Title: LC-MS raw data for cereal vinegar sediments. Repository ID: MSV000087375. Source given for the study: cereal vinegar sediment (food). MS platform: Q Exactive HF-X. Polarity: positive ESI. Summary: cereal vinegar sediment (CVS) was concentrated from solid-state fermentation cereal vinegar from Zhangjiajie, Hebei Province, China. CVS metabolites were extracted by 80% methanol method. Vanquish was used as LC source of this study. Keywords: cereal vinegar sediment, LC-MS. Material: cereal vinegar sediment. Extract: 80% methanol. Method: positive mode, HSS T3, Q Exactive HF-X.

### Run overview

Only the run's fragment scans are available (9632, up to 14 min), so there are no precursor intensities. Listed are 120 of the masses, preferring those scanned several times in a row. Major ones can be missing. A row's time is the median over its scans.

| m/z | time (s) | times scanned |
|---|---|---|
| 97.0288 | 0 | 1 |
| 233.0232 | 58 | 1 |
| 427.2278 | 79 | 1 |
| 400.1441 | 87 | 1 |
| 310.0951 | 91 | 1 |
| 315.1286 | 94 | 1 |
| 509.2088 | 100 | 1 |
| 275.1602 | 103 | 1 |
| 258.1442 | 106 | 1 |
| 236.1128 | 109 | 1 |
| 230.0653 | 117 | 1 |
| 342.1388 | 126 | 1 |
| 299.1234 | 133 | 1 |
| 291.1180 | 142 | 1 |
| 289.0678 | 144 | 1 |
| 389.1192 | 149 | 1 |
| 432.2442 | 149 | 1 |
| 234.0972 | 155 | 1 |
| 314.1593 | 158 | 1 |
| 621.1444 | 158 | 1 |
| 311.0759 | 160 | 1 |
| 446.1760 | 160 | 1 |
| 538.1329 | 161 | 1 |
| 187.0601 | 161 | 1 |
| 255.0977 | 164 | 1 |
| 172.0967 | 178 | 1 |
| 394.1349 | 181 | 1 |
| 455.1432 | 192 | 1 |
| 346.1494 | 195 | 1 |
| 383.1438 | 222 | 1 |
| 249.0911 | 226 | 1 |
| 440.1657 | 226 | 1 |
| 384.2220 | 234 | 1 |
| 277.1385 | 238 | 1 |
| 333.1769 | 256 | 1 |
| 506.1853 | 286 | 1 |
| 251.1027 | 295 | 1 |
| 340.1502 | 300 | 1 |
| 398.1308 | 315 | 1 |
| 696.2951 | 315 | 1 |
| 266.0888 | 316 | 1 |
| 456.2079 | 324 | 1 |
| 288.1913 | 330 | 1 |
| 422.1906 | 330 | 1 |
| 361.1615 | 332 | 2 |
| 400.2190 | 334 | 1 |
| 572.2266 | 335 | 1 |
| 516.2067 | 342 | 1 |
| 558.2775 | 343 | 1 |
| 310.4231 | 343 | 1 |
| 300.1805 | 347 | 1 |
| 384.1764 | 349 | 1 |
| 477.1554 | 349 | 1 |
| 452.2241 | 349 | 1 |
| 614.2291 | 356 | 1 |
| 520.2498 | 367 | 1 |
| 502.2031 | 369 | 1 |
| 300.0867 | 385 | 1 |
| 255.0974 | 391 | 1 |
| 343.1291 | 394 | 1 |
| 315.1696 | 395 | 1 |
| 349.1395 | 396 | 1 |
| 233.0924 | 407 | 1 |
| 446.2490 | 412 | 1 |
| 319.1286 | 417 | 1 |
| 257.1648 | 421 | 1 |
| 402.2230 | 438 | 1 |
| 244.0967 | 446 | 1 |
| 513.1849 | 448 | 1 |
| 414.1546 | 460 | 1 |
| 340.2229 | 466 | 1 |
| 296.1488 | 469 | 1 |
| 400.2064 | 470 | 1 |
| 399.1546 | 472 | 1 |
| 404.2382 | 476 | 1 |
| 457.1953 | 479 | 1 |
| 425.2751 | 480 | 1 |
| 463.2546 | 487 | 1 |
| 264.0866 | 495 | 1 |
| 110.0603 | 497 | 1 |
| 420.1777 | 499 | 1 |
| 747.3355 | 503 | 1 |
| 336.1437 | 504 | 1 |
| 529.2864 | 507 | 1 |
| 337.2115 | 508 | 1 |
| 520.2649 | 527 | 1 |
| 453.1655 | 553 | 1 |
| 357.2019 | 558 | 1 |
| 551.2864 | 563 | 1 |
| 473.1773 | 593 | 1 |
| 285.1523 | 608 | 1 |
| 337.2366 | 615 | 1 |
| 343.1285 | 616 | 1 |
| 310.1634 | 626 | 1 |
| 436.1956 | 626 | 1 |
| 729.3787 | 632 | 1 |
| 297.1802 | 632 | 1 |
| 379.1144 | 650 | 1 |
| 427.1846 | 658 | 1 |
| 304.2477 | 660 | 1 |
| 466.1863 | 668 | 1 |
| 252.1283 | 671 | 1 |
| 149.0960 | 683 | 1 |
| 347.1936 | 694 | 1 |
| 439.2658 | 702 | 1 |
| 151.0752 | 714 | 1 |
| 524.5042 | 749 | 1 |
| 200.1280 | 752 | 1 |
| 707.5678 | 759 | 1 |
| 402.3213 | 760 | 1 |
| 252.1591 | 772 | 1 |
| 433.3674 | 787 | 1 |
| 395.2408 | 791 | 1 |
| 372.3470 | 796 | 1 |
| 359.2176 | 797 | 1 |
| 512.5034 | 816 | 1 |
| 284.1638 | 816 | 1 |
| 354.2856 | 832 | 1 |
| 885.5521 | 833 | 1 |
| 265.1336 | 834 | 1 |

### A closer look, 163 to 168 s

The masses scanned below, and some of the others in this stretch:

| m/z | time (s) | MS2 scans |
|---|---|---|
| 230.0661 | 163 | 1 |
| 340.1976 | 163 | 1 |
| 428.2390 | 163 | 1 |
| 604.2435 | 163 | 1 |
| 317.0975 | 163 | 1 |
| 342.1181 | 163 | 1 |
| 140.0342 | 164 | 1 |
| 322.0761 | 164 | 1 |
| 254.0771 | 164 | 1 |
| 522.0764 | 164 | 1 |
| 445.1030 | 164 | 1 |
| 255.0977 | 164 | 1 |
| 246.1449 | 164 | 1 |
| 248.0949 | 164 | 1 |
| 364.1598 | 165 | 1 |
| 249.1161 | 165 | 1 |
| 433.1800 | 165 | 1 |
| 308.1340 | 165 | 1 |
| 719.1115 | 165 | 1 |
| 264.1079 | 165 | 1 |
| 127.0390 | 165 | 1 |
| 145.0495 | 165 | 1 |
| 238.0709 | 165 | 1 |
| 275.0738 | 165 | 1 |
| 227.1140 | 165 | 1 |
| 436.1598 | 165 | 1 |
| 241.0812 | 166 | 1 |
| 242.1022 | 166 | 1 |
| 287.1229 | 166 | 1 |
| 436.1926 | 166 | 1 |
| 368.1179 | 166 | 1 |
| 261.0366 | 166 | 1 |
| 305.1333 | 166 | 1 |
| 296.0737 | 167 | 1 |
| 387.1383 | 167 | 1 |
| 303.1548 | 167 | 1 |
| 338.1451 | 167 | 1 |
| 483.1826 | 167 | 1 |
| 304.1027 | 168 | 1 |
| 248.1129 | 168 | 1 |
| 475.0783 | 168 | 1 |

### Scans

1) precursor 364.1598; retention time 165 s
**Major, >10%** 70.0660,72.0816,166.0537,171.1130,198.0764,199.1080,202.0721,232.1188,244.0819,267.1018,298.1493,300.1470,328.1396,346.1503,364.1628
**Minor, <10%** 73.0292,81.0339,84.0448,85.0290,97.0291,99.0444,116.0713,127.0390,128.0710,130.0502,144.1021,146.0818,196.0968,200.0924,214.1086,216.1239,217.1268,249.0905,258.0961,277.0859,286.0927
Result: Ion formula probably C15H26NO9+. Estimated probability 0.72.
Peak formulas, by exact mass: m/z 364.1628 C15H26NO9+ (precursor) | m/z 346.1503 C15H24NO8+ (H2O lost) | m/z 328.1396 C15H22NO7+ (2 H2O lost) | m/z 286.0927 C12H16NO7+ | m/z 244.0819 C10H14NO6+ | m/z 232.1188 C10H18NO5+ | m/z 216.1239 C10H18NO4+ | m/z 214.1086 C10H16NO4+ | m/z 202.0721 C8H12NO5+ | m/z 200.0924 C9H14NO4+ | m/z 198.0764 C9H12NO4+ | m/z 196.0968 C10H14NO3+ | m/z 146.0818 C6H12NO3+ | m/z 144.1021 C7H14NO2+ | m/z 130.0502 C5H8NO3+ | m/z 128.0710 C6H10NO2+ | m/z 127.0390 C6H7O3+ | m/z 116.0713 C5H10NO2+ | m/z 99.0444 C5H7O2+ | m/z 97.0291 C5H5O2+ | m/z 85.0290 C4H5O2+ | m/z 84.0448 C4H6NO+ | m/z 81.0339 C5H5O+ | m/z 73.0292 C3H5O2+ | m/z 72.0816 C4H10N+ | m/z 70.0660 C4H8N+

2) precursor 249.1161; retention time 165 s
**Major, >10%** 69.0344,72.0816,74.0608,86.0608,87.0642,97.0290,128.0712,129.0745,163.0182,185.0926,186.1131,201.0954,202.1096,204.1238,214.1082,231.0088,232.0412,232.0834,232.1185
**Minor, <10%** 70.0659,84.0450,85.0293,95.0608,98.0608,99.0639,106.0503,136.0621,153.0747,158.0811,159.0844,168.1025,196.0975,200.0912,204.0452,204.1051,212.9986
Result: Ion formula probably C10H18NO6+. The selected precursor is its M+1 isotope peak.

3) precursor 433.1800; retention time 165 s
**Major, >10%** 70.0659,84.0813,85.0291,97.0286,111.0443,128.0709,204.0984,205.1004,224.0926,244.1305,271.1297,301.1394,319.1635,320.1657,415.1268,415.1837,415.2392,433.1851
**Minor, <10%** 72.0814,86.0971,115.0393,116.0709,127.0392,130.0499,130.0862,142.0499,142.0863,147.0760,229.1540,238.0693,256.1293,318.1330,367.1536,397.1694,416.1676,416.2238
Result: Precursor loses C5H8O4 to 301.1394, C6H10O5 to 271.1297. By mass alone: 128.0709 C6H10NO2+, 127.0392 C6H7O3+, 116.0709 C5H10NO2+, 115.0393 C5H7O3+, 111.0443 C6H7O2+, 97.0286 C5H5O2+, 86.0971 C5H12N+, 85.0291 C4H5O2+, 84.0813 C5H10N+, 72.0814 C4H10N+, 70.0659 C4H8N+.

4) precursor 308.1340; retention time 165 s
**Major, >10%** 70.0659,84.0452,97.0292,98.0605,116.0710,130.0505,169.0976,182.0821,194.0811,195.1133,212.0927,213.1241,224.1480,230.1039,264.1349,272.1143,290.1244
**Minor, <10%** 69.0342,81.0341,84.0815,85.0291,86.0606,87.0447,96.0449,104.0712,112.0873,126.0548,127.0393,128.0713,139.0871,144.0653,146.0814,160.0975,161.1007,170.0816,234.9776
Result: Ion C12H22NO8+, likely [M+H]+ of C12H21NO8; structure open. Estimated probability 0.91.
Peak formulas, by exact mass: m/z 290.1244 C12H20NO7+ (H2O lost) | m/z 272.1143 C12H18NO6+ (2 H2O lost) | m/z 230.1039 C10H16NO5+ (C2H6O3 lost) | m/z 212.0927 C10H14NO4+ | m/z 194.0811 C10H12NO3+ | m/z 182.0821 C9H12NO3+ | m/z 170.0816 C8H12NO3+ | m/z 160.0975 C7H14NO3+ | m/z 146.0814 C6H12NO3+ | m/z 144.0653 C6H10NO3+ | m/z 130.0505 C5H8NO3+ | m/z 128.0713 C6H10NO2+ | m/z 127.0393 C6H7O3+ | m/z 126.0548 C6H8NO2+ | m/z 116.0710 C5H10NO2+ | m/z 104.0712 C4H10NO2+ | m/z 98.0605 C5H8NO+ | m/z 97.0292 C5H5O2+ | m/z 96.0449 C5H6NO+ | m/z 87.0447 C4H7O2+ | m/z 86.0606 C4H8NO+ | m/z 85.0291 C4H5O2+ | m/z 84.0815 C5H10N+ | m/z 84.0452 C4H6NO+ | m/z 81.0341 C5H5O+ | m/z 70.0659 C4H8N+ | m/z 69.0342 C4H5O+

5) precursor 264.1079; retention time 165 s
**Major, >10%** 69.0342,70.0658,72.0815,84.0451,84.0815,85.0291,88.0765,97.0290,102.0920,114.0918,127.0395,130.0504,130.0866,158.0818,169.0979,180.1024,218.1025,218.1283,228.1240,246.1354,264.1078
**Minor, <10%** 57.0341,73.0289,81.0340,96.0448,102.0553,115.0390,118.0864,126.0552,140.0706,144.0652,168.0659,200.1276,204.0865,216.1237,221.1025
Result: Ion C10H18NO7+, likely [M+H]+ of C10H17NO7; structure open. Estimated probability 0.85.
Peak formulas, by exact mass: m/z 264.1078 C10H18NO7+ (precursor) | m/z 221.1025 C9H17O6+ (HNCO lost) | m/z 218.1025 C9H16NO5+ (CH2O2 lost) | m/z 168.0659 C8H10NO3+ | m/z 158.0818 C7H12NO3+ | m/z 144.0652 C6H10NO3+ | m/z 140.0706 C7H10NO2+ | m/z 130.0866 C6H12NO2+ | m/z 130.0504 C5H8NO3+ | m/z 127.0395 C6H7O3+ | m/z 126.0552 C6H8NO2+ | m/z 118.0864 C5H12NO2+ | m/z 115.0390 C5H7O3+ | m/z 114.0918 C6H12NO+ | m/z 102.0920 C5H12NO+ | m/z 102.0553 C4H8NO2+ | m/z 97.0290 C5H5O2+ | m/z 96.0448 C5H6NO+ | m/z 88.0765 C4H10NO+ | m/z 85.0291 C4H5O2+ | m/z 84.0815 C5H10N+ | m/z 84.0451 C4H6NO+ | m/z 81.0340 C5H5O+ | m/z 73.0289 C3H5O2+ | m/z 72.0815 C4H10N+ | m/z 70.0658 C4H8N+ | m/z 69.0342 C4H5O+ | m/z 57.0341 C3H5O+

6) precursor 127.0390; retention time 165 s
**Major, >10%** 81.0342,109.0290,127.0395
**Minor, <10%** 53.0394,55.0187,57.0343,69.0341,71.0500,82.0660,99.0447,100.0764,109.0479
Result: Ion formula C6H7O3+; adduct and structure open. Estimated probability 1.00.
Peak formulas, by exact mass: m/z 127.0395 C6H7O3+ (precursor) | m/z 109.0290 C6H5O2+ (H2O lost) | m/z 99.0447 C5H7O2+ (CO lost) | m/z 81.0342 C5H5O+ (CH2O2 lost) | m/z 71.0500 C4H7O+ (C2O2 lost) | m/z 69.0341 C4H5O+ (C2H2O2 lost) | m/z 55.0187 C3H3O+ (C3H4O2 lost) | m/z 53.0394 C4H5+ (C2H2O3 lost)

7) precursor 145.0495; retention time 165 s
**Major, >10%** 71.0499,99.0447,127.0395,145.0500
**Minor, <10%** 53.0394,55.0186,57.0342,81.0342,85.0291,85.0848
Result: Ion formula C6H9O4+; adduct and structure open. Estimated probability 1.00.
Peak formulas, by exact mass: m/z 145.0500 C6H9O4+ (precursor) | m/z 127.0395 C6H7O3+ (H2O lost) | m/z 99.0447 C5H7O2+ (CH2O2 lost) | m/z 85.0291 C4H5O2+ (C2H4O2 lost) | m/z 81.0342 C5H5O+ (CH2O2 + H2O lost) | m/z 71.0499 C4H7O+ (C2H2O3 lost)

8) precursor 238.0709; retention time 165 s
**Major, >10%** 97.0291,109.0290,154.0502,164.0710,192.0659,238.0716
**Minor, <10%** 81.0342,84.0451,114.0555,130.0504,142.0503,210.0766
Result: Ion formula C11H12NO5+; adduct and structure open. Estimated probability 1.00.
Peak formulas, by exact mass: m/z 238.0716 C11H12NO5+ (precursor) | m/z 210.0766 C10H12NO4+ (CO lost) | m/z 192.0659 C10H10NO3+ (CH2O2 lost) | m/z 164.0710 C9H10NO2+ (C2H2O3 lost) | m/z 154.0502 C7H8NO3+ (C4H4O2 lost) | m/z 142.0503 C6H8NO3+ (C5H4O2 lost) | m/z 130.0504 C5H8NO3+ | m/z 114.0555 C5H8NO2+ | m/z 109.0290 C6H5O2+ | m/z 97.0291 C5H5O2+ | m/z 84.0451 C4H6NO+ | m/z 81.0342 C5H5O+

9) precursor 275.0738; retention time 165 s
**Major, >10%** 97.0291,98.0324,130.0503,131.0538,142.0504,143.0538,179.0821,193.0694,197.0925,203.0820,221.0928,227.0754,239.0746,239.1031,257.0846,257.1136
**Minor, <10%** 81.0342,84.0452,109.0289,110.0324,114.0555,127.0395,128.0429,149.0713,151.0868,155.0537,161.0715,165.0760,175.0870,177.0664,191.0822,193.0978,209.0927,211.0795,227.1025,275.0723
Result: By mass alone: 151.0868 C8H11N2O+, 142.0504 C6H8NO3+, 130.0503 C5H8NO3+, 114.0555 C5H8NO2+, 109.0289 C6H5O2+, 97.0291 C5H5O2+.

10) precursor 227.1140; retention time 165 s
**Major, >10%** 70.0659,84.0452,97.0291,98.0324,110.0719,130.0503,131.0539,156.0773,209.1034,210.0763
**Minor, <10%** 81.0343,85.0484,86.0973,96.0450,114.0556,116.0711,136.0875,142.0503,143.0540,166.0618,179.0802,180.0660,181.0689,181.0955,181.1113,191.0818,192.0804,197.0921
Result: Tentatively Alanylhistidine, CC(N)C(=O)NC(Cc1cnc[nH]1)C(=O)O or a related isomer (C9H14N4O3, [M+H]+). Estimated probability 0.50.
Peak formulas, by exact mass: m/z 209.1034 C9H13N4O2+ (H2O lost) | m/z 166.0618 C7H8N3O2+ (C2H7NO lost) | m/z 156.0773 C6H10N3O2+ (C3H5NO lost) | m/z 142.0503 C6H8NO3+ (C3H7N3 lost) | m/z 130.0503 C5H8NO3+ (C4H7N3 lost) | m/z 116.0711 C5H10NO2+ | m/z 114.0556 C5H8NO2+ | m/z 110.0719 C5H8N3+ | m/z 97.0291 C5H5O2+ | m/z 96.0450 C5H6NO+ | m/z 84.0452 C4H6NO+ | m/z 81.0343 C5H5O+ | m/z 70.0659 C4H8N+
Candidates for C9H14N4O3 [M+H]+, with the chance of each: 0.16 Alanylhistidine, CC(N)C(=O)NC(Cc1cnc[nH]1)C(=O)O | 0.84 not listed

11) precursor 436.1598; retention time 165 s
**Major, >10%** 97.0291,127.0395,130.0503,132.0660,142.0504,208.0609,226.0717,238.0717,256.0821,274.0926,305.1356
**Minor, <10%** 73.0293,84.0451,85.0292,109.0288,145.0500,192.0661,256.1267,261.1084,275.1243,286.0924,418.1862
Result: By mass alone: 142.0504 C6H8NO3+, 132.0660 C5H10NO3+, 130.0503 C5H8NO3+, 127.0395 C6H7O3+, 97.0291 C5H5O2+, 85.0292 C4H5O2+, 84.0451 C4H6NO+.

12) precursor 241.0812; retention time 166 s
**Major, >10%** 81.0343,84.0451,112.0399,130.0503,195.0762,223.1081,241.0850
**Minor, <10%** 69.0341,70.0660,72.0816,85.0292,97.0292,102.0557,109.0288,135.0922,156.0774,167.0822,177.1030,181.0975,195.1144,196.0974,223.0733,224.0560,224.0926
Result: Ion formula C10H13N2O5+; adduct and structure open. Estimated probability 0.99. Likely class: Carboxylic acids and derivatives.
Peak formulas, by exact mass: m/z 241.0850 C10H13N2O5+ (precursor) | m/z 224.0560 C10H10NO5+ (NH3 lost) | m/z 223.0733 C10H11N2O4+ (H2O lost) | m/z 167.0822 C8H11N2O2+ (C2H2O3 lost) | m/z 130.0503 C5H8NO3+ | m/z 112.0399 C5H6NO2+ | m/z 109.0288 C6H5O2+ | m/z 102.0557 C4H8NO2+ | m/z 97.0292 C5H5O2+ | m/z 85.0292 C4H5O2+ | m/z 84.0451 C4H6NO+ | m/z 81.0343 C5H5O+ | m/z 72.0816 C4H10N+ | m/z 70.0660 C4H8N+

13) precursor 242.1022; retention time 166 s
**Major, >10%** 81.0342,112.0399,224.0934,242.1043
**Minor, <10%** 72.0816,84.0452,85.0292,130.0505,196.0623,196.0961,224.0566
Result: Ion formula C11H16NO5+; adduct and structure open. Estimated probability 1.00.
Peak formulas, by exact mass: m/z 242.1043 C11H16NO5+ (precursor) | m/z 224.0934 C11H14NO4+ (H2O lost) | m/z 130.0505 C5H8NO3+ | m/z 112.0399 C5H6NO2+ | m/z 85.0292 C4H5O2+ | m/z 84.0452 C4H6NO+ | m/z 81.0342 C5H5O+ | m/z 72.0816 C4H10N+

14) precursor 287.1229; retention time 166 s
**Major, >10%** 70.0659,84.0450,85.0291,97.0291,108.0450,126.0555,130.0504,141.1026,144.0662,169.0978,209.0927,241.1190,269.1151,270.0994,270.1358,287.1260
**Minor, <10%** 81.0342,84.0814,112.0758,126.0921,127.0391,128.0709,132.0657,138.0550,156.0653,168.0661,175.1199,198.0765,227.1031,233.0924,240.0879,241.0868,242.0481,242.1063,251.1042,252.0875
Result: Level 4: C12H19N2O6+.
Peak formulas, by exact mass: m/z 287.1260 C12H19N2O6+ (precursor) | m/z 270.0994 C12H16NO6+ (NH3 lost) | m/z 269.1151 C12H17N2O5+ (H2O lost) | m/z 252.0875 C12H14NO5+ (H2O + NH3 lost) | m/z 251.1042 C12H15N2O4+ (2 H2O lost) | m/z 241.1190 C11H17N2O4+ (CH2O2 lost) | m/z 240.0879 C11H14NO5+ (CH5NO lost) | m/z 233.0924 C12H13N2O3+ (3 H2O lost) | m/z 227.1031 C10H15N2O4+ (C2H4O2 lost) | m/z 209.0927 C10H13N2O3+ (C2H6O3 lost) | m/z 198.0765 C9H12NO4+ (C3H7NO2 lost) | m/z 169.0978 C8H13N2O2+ | m/z 168.0661 C8H10NO3+ | m/z 156.0653 C7H10NO3+ | m/z 144.0662 C6H10NO3+ | m/z 141.1026 C7H13N2O+ | m/z 138.0550 C7H8NO2+ | m/z 132.0657 C5H10NO3+ | m/z 130.0504 C5H8NO3+ | m/z 128.0709 C6H10NO2+ | m/z 127.0391 C6H7O3+ | m/z 126.0921 C7H12NO+ | m/z 126.0555 C6H8NO2+ | m/z 112.0758 C6H10NO+ | m/z 108.0450 C6H6NO+ | m/z 97.0291 C5H5O2+ | m/z 85.0291 C4H5O2+ | m/z 84.0814 C5H10N+ | m/z 84.0450 C4H6NO+ | m/z 81.0342 C5H5O+ | m/z 70.0659 C4H8N+

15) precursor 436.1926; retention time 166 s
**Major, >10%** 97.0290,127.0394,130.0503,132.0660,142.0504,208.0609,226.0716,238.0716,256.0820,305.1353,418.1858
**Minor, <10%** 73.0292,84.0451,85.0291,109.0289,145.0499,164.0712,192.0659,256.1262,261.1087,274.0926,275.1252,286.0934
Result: Ion formula probably C17H30N3O10+. Estimated probability 0.56.
Peak formulas, by exact mass: m/z 305.1353 C12H21N2O7+ | m/z 286.0934 C12H16NO7+ | m/z 275.1252 C11H19N2O6+ | m/z 274.0926 C11H16NO7+ | m/z 261.1087 C10H17N2O6+ | m/z 256.0820 C11H14NO6+ | m/z 238.0716 C11H12NO5+ | m/z 226.0716 C10H12NO5+ | m/z 208.0609 C10H10NO4+ | m/z 192.0659 C10H10NO3+ | m/z 142.0504 C6H8NO3+ | m/z 132.0660 C5H10NO3+ | m/z 130.0503 C5H8NO3+ | m/z 127.0394 C6H7O3+ | m/z 109.0289 C6H5O2+ | m/z 97.0290 C5H5O2+ | m/z 85.0291 C4H5O2+ | m/z 84.0451 C4H6NO+

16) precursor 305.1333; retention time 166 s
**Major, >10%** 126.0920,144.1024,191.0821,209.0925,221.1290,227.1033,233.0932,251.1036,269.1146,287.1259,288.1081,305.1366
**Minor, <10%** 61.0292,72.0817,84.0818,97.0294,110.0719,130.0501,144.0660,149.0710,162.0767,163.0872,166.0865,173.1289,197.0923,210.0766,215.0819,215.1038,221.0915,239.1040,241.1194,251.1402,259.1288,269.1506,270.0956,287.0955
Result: Ion formula probably C12H21N2O7+. Another ion of the same compound would help confirm this. Estimated probability 0.58.
Peak formulas, by exact mass: m/z 305.1366 C12H21N2O7+ (precursor) | m/z 288.1081 C12H18NO7+ (NH3 lost) | m/z 287.1259 C12H19N2O6+ (H2O lost) | m/z 269.1146 C12H17N2O5+ (2 H2O lost) | m/z 251.1036 C12H15N2O4+ (3 H2O lost) | m/z 241.1194 C11H17N2O4+ (CH2O2 + H2O lost) | m/z 239.1040 C11H15N2O4+ | m/z 233.0932 C12H13N2O3+ | m/z 227.1033 C10H15N2O4+ (C2H6O3 lost) | m/z 215.1038 C9H15N2O4+ (C3H6O3 lost) | m/z 215.0819 C12H11N2O2+ | m/z 210.0766 C10H12NO4+ | m/z 209.0925 C10H13N2O3+ | m/z 197.0923 C9H13N2O3+ | m/z 191.0821 C10H11N2O2+ | m/z 173.1289 C8H17N2O2+ | m/z 166.0865 C9H12NO2+ | m/z 163.0872 C9H11N2O+ | m/z 162.0767 C6H12NO4+ | m/z 149.0710 C8H9N2O+ | m/z 144.1024 C7H14NO2+ | m/z 144.0660 C6H10NO3+ | m/z 130.0501 C5H8NO3+ | m/z 126.0920 C7H12NO+ | m/z 97.0294 C5H5O2+ | m/z 84.0818 C5H10N+ | m/z 72.0817 C4H10N+ | m/z 61.0292 C2H5O2+

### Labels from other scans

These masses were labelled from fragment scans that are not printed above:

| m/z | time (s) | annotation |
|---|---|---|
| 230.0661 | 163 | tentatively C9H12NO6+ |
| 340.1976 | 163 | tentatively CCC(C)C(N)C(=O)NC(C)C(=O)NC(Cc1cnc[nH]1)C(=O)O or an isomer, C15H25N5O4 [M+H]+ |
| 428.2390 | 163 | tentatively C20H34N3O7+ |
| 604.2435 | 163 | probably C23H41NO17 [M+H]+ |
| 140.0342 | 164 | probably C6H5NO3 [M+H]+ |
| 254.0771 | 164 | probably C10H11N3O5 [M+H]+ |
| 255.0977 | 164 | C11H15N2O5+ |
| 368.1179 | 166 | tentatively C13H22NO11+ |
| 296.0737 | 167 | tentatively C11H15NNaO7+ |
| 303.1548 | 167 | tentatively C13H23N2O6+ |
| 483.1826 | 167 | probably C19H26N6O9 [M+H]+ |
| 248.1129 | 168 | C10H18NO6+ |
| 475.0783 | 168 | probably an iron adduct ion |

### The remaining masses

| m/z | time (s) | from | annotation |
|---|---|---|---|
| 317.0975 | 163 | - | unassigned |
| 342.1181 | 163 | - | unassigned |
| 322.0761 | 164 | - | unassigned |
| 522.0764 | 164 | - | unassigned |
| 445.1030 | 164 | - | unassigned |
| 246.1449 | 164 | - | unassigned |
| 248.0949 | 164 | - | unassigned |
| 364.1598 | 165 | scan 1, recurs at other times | tentatively C15H26NO9+ (perhaps background, or a peak's tail) |
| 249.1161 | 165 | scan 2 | perhaps an isotope peak of C10H18NO6+ |
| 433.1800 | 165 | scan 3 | unassigned |
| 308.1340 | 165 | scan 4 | probably C12H21NO8 [M+H]+ |
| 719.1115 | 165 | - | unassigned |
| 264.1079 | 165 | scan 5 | probably C10H17NO7 [M+H]+ |
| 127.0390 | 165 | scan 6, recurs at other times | C6H7O3+ (perhaps background, or a peak's tail) |
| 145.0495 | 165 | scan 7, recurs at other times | C6H9O4+ (perhaps background, or a peak's tail) |
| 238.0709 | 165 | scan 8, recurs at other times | C11H12NO5+ (perhaps background, or a peak's tail) |
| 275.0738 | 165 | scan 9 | unassigned |
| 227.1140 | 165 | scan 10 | tentatively Alanylhistidine or an isomer, C9H14N4O3 [M+H]+ |
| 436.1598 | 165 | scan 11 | unassigned |
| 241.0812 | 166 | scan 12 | C10H13N2O5+ |
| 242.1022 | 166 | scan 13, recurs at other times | C11H16NO5+ (perhaps background, or a peak's tail) |
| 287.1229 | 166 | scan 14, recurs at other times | C12H19N2O6+ (perhaps background, or a peak's tail) |
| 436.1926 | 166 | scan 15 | tentatively C17H30N3O10+ |
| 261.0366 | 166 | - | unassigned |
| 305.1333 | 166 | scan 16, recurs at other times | tentatively C12H21N2O7+ (perhaps background, or a peak's tail) |
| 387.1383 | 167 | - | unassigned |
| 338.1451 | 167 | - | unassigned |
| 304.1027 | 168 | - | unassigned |